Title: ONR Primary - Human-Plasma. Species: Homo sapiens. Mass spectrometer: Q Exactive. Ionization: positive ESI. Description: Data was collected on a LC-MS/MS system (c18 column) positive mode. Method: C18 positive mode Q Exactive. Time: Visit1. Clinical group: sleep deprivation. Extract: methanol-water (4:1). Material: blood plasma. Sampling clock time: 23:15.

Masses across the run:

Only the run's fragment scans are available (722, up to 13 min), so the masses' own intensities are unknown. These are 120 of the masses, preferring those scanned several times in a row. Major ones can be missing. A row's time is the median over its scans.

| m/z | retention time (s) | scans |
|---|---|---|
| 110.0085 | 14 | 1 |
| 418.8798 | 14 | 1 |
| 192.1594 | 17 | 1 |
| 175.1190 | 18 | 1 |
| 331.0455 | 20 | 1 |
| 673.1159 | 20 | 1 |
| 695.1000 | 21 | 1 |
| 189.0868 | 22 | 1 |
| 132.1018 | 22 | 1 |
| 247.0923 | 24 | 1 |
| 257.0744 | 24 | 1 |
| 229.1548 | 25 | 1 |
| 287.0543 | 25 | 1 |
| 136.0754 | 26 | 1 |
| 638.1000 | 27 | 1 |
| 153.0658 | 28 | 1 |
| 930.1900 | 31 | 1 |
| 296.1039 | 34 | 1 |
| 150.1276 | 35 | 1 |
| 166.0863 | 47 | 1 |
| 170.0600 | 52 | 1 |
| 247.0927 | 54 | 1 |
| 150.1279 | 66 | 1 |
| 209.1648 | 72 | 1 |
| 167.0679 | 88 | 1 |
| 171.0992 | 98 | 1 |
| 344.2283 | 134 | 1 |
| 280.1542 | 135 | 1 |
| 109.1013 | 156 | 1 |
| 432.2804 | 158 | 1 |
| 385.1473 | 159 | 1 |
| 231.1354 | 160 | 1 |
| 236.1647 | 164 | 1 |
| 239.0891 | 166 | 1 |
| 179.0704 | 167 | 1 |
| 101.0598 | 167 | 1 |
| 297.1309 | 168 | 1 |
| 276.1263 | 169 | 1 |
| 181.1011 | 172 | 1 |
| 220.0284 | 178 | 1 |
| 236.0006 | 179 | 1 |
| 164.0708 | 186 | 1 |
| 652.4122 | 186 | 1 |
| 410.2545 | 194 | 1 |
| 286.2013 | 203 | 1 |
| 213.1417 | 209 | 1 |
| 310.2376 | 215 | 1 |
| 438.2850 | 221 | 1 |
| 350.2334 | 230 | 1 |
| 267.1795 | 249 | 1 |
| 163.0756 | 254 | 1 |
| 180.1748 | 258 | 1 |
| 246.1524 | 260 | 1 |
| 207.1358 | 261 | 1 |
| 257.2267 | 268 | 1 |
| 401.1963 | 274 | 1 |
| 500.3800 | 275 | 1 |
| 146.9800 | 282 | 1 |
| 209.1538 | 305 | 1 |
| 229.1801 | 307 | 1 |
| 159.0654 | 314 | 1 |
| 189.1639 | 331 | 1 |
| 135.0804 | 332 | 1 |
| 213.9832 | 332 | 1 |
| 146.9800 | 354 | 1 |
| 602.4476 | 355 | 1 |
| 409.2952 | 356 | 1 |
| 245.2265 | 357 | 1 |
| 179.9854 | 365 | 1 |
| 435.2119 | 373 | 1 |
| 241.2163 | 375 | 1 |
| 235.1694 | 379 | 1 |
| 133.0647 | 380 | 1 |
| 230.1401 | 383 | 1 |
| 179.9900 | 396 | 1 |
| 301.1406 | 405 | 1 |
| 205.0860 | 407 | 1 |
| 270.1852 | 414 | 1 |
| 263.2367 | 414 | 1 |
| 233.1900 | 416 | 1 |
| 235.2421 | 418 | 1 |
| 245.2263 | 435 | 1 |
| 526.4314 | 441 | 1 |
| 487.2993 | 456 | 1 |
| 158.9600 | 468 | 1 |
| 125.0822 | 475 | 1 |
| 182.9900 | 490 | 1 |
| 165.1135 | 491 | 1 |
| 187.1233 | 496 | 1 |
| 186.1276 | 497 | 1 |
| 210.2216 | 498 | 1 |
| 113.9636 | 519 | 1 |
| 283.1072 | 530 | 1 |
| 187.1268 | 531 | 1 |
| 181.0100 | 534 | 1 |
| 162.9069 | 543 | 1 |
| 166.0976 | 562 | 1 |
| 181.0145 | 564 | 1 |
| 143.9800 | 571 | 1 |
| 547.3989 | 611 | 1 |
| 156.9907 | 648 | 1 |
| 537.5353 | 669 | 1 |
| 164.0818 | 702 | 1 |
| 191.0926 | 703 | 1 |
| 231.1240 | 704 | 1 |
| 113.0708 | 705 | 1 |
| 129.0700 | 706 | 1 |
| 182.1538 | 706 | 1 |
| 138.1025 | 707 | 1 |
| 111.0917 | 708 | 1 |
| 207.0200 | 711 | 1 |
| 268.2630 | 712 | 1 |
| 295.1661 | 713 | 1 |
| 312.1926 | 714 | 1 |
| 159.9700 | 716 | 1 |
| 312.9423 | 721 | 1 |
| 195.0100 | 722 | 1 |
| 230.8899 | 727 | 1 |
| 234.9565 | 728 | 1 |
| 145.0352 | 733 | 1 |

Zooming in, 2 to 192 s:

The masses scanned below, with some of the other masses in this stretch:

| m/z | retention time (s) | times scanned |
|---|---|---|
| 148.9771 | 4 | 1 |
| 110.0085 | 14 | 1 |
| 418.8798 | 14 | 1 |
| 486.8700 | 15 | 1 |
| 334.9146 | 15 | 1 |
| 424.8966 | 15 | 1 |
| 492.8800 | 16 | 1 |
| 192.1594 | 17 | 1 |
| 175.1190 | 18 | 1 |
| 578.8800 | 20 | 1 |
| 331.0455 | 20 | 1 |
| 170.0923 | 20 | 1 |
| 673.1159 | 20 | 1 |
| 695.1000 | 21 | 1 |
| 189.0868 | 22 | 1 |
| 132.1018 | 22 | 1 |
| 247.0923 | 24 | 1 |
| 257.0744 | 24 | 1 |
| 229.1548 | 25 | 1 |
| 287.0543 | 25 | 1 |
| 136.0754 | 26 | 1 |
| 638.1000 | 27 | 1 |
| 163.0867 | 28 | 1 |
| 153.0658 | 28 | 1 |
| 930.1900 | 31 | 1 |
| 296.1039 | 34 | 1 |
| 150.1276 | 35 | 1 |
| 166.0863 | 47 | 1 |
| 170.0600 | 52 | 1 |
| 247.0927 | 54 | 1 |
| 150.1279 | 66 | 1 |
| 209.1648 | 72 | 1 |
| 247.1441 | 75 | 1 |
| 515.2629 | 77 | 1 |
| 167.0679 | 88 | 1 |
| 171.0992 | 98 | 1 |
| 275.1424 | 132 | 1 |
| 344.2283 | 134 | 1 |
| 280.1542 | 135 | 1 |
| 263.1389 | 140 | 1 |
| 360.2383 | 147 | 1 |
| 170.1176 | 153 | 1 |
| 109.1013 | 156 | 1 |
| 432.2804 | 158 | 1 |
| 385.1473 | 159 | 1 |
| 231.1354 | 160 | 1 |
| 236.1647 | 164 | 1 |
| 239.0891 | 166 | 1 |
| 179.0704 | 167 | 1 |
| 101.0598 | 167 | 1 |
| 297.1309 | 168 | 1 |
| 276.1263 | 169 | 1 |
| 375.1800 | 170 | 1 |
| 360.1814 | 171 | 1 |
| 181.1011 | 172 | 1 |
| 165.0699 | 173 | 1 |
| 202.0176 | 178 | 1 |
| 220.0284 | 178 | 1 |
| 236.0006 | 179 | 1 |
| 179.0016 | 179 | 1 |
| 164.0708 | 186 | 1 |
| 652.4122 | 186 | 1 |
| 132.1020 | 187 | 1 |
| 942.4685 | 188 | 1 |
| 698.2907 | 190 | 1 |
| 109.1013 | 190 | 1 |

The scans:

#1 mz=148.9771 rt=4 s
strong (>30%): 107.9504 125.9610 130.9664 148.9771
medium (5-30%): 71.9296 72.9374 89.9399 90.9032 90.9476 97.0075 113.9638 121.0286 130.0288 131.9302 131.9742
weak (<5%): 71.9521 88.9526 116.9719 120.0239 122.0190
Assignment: Reads as inorganic or metal-containing ion.

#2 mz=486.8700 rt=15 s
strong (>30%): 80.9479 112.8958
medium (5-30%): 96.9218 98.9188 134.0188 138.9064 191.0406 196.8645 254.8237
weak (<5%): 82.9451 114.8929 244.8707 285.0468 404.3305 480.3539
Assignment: Reads as inorganic or metal-containing ion.

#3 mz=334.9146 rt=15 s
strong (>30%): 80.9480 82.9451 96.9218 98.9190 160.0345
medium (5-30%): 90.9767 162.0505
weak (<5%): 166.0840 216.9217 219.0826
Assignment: Reads as inorganic or metal-containing ion.

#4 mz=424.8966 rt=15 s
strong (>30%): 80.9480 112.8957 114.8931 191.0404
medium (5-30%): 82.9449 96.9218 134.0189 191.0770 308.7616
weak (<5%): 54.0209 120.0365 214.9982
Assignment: Reads as inorganic or metal-containing ion.

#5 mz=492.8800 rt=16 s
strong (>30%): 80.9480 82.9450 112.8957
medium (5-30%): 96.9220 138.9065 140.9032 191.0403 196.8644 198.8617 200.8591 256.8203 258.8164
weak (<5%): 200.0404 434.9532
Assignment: Reads as inorganic or metal-containing ion.

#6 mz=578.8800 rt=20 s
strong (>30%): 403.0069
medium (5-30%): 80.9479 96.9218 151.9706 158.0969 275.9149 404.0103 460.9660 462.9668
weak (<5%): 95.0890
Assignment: Reads as inorganic or metal-containing ion.

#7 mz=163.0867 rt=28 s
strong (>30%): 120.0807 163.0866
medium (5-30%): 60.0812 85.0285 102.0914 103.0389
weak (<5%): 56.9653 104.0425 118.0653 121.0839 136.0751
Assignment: Ion formula probably C9H11N2O+.

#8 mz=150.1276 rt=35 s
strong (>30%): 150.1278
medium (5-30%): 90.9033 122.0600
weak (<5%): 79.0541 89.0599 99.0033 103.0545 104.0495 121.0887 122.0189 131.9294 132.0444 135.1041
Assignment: Ion formula probably C10H16N+. This scan alone may not settle the call.

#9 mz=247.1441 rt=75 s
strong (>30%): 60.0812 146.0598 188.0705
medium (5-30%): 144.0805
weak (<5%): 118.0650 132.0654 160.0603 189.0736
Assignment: Neutral formula C14H18N2O2 ([M+H]+); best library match Hypaphorine, SMILES C(=O)([O-])C(Cc1c[nH]c2ccccc12)[N+](C)(C)C. Class: Organic acids and derivatives > Carboxylic acids and derivatives.
Peaks:
60.0812 = C3H10N+ protonated trimethylamine
118.0650 = C8H8N+
144.0805 = C10H10N+
146.0598 = C9H8NO+
188.0705 = C11H10NO2+ loss of C3H9N

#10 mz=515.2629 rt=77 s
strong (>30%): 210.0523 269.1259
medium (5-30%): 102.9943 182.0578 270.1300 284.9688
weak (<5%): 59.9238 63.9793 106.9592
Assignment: Elutes with scan 9, and the two masses fit one molecule, C14H18N2O2, as [M+H]+ there and [2M+Na]+ here. That would make the ion C28H36N4NaO4+.
Peaks:
182.0578 = C10H9NNaO+
210.0523 = C11H9NNaO2+
269.1259 = C14H18N2NaO2+

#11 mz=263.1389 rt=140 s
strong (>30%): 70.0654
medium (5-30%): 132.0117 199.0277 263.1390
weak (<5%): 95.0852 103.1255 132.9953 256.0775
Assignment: C14H19N2O3+; most likely C14H18N2O3 as [M+H]+. No structure assigned.
Peaks:
70.0654 = C4H8N+
263.1390 = C14H19N2O3+ precursor
Chance of each structure for C14H18N2O3 [M+H]+:
0.17 Prolylyphenylalanine, O=C(O)C(Cc1ccccc1)NC(=O)C1CCCN1
0.83 none of these

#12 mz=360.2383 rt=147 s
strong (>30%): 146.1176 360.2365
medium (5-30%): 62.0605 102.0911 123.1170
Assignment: C18H34NO6+; most likely C18H33NO6 as [M+H]+. No structure assigned. This scan alone may not settle the call.
Peaks:
62.0605 = C2H8NO+
102.0911 = C5H12NO+
123.1170 = C9H15+
146.1176 = C7H16NO2+
360.2365 = C18H34NO6+ precursor

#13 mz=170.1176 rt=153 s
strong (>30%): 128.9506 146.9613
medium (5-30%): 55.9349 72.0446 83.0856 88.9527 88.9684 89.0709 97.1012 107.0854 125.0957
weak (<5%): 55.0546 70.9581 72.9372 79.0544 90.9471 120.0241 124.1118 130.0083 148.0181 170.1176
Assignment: The ion is C9H16NO2+. Much of the strong signal is not assigned to this ion.

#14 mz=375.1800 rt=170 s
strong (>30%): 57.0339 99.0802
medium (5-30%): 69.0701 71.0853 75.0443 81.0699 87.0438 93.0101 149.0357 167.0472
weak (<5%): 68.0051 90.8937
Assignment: Fragments with one fitting formula: 99.0802 C6H11O+, 87.0438 C4H7O2+, 81.0699 C6H9+, 75.0443 C3H7O2+, 71.0853 C5H11+, 69.0701 C5H9+, 57.0339 C3H5O+.

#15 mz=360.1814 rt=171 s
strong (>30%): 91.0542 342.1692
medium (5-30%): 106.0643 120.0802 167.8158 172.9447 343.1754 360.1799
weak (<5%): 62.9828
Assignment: C20H26NO5+; most likely C20H25NO5 as [M+H]+. No structure assigned. Likely class: Benzene and substituted derivatives.
Peaks:
91.0542 = C7H7+
106.0643 = C7H8N+
120.0802 = C8H10N+
342.1692 = C20H24NO4+ loss of H2O
360.1799 = C20H26NO5+ precursor
Chance of each structure for C20H25NO5 [M+H]+:
0.41 2-[(dibenzylamino)methyl]oxane-2,3,4,5-tetrol, OC1COC(O)(CN(Cc2ccccc2)Cc2ccccc2)C(O)C1O
0.04 1-(dibenzylamino)-3,4,5,6-tetrahydroxyhexan-2-one, O=C(CN(Cc1ccccc1)Cc1ccccc1)C(O)C(O)C(O)CO
0.04 3-(dibenzylamino)-6-(hydroxymethyl)oxane-2,4,5-triol, OCC1OC(O)C(N(Cc2ccccc2)Cc2ccccc2)C(O)C1O
0.51 none of these

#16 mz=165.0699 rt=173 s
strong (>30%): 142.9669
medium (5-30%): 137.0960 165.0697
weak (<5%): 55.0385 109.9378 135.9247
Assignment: Ion formula probably C13H9+. May be an in-source fragment. Much of the strong signal is not assigned to this ion.

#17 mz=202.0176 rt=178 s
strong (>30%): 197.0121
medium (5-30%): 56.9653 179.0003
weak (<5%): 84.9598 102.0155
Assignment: Likely calcium adduct ion: CaC9H8NO2+.

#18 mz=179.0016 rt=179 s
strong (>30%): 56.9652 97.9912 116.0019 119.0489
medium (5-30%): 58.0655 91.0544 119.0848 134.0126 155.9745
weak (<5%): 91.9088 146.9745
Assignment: Likely calcium adduct ion: CaC7H7O3+.

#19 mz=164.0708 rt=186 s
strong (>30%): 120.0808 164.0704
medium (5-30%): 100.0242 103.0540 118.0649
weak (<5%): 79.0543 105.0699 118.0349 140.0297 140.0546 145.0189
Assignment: C9H10NO2+; most likely C9H9NO2 as [M+H]+. No structure assigned.
Peaks:
79.0543 = C6H7+ loss of C3H3NO2
103.0540 = C8H7+ loss of CH3NO2
105.0699 = C8H9+ loss of CHNO2
118.0649 = C8H8N+ loss of CH2O2
120.0808 = C8H10N+ loss of CO2
164.0704 = C9H10NO2+ precursor

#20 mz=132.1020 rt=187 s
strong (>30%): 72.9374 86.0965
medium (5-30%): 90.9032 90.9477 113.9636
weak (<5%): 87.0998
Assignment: Tentatively Isoleucine, CCC(C)C(N)C(=O)O or a related isomer (C6H13NO2, [M+H]+). Likely class: Carboxylic acids and derivatives.
Peaks:
86.0965 = C5H12N+ loss of CH2O2

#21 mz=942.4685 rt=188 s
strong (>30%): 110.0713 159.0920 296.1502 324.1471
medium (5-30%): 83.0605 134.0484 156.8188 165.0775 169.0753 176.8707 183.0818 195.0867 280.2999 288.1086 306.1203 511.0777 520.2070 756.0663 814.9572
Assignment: Tentatively CC(C)CC(NC(=O)C(CC(C)C)NC(=O)C(CO)NC(=O)C(C)NC(=O)C(CO)NC(=O)C(CCC(=O)O)NC(=O)C(Cc1c[nH]c2ccccc12)NC(=O)C(N)Cc1cnc[nH]1)C(=O)O or a related isomer (C43H63N11O13, [M+H]+).
Peaks:
83.0605 = C4H7N2+
110.0713 = C5H8N3+
159.0920 = C10H11N2+
165.0775 = C7H9N4O+
169.0753 = C11H9N2+
280.2999 = C19H38N+
324.1471 = C19H20N2O3+•

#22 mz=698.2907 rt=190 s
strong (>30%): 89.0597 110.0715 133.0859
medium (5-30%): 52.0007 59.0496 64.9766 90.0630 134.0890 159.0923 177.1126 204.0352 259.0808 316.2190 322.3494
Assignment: Ion formula probably C31H40N9O10+. Likely class: Polypeptides. This scan alone may not settle the call.
Peaks:
59.0496 = C3H7O+
89.0597 = C4H9O2+
110.0715 = C5H8N3+
133.0859 = C6H13O3+
159.0923 = C10H11N2+
204.0352 = C3H10NO9+
259.0808 = C11H15O7+

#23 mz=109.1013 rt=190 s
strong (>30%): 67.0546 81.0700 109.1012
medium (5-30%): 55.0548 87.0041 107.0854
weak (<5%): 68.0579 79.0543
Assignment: The ion is C8H13+.
Peaks:
55.0548 = C4H7+ loss of C4H6
67.0546 = C5H7+ loss of C3H6
79.0543 = C6H7+ loss of C2H6
81.0700 = C6H9+ loss of C2H4
109.1012 = C8H13+ precursor

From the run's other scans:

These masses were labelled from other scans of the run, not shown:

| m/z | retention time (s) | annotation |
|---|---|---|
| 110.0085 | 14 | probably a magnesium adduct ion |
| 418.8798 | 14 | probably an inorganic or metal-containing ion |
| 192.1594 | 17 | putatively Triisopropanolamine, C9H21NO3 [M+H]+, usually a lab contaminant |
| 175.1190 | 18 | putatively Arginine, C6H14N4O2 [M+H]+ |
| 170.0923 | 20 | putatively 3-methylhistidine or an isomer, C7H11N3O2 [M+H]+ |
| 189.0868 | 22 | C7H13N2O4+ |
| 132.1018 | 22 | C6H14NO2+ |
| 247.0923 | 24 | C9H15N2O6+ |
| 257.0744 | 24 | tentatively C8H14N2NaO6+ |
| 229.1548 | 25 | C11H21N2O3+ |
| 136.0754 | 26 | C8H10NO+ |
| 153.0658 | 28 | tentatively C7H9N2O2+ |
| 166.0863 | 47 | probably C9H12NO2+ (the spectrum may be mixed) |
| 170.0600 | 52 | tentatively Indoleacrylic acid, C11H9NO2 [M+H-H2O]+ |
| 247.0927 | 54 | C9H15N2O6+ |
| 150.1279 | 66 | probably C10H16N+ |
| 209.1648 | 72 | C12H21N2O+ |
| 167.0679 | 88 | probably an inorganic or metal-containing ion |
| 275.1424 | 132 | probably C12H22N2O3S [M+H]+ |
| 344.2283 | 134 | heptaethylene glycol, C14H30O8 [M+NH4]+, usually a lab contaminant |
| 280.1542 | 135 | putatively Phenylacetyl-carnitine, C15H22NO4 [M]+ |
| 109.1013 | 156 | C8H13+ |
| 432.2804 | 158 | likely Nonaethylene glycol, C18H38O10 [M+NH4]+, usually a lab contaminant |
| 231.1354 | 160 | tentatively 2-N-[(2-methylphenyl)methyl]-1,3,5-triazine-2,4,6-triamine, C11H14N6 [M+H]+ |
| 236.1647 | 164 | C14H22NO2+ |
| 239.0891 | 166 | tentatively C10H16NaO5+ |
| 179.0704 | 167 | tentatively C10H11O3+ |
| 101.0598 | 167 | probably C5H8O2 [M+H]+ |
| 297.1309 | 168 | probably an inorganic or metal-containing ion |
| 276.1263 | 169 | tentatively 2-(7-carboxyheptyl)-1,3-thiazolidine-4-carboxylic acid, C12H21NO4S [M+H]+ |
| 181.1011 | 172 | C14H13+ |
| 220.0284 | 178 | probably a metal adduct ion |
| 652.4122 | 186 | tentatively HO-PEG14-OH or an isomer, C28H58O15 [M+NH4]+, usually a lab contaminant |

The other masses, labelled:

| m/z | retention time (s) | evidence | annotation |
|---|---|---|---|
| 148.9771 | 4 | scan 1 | probably an inorganic or metal-containing ion |
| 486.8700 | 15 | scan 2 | probably an inorganic or metal-containing ion |
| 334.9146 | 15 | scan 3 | probably an inorganic or metal-containing ion |
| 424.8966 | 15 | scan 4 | probably an inorganic or metal-containing ion |
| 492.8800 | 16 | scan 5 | probably an inorganic or metal-containing ion |
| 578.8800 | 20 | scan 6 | probably an inorganic or metal-containing ion |
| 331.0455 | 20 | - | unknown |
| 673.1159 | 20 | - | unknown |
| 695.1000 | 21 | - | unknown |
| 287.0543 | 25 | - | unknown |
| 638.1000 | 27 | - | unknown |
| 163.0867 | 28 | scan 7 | tentatively C9H11N2O+ |
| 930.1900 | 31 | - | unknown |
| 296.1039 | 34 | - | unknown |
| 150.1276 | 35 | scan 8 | tentatively C10H16N+ |
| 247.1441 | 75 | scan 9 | putatively Hypaphorine, C14H18N2O2 [M+H]+ |
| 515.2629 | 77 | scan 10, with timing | probably [2M+Na]+ of the molecule that gives 247.1441 (putatively Hypaphorine) |
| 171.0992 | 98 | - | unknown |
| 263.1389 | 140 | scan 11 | probably C14H18N2O3 [M+H]+ |
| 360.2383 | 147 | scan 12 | probably C18H33NO6 [M+H]+ |
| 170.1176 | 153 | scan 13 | probably C9H16NO2+ (the spectrum may be mixed) |
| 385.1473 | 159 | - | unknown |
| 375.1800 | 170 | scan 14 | unknown |
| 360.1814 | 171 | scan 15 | probably C20H25NO5 [M+H]+ |
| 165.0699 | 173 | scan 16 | tentatively C13H9+ (the spectrum may be mixed) |
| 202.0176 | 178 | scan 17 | probably a calcium adduct ion |
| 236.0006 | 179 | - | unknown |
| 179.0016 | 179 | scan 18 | probably a calcium adduct ion |
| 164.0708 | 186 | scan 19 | probably C9H9NO2 [M+H]+ |
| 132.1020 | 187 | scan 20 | tentatively Isoleucine or an isomer, C6H13NO2 [M+H]+ |
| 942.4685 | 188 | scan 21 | tentatively CC(C)CC(NC(=O)C(CC(C)C)NC(=O)C(CO)NC(=O)C(C)NC(=O)C(CO)NC(=O)C(CCC(=O)O)NC(=O)C(Cc1c[nH]c2ccccc12)NC(=O)C(N)Cc1cnc[nH]1)C(=O)O or an isomer, C43H63N11O13 [M+H]+ |
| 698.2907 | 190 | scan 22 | tentatively C31H40N9O10+ |
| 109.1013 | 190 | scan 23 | C8H13+ |

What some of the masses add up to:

- At 75 s, 2 masses probably come from one molecule, putatively Hypaphorine (C14H18N2O2): 247.1441 [M+H]+ and 515.2629 [2M+Na]+.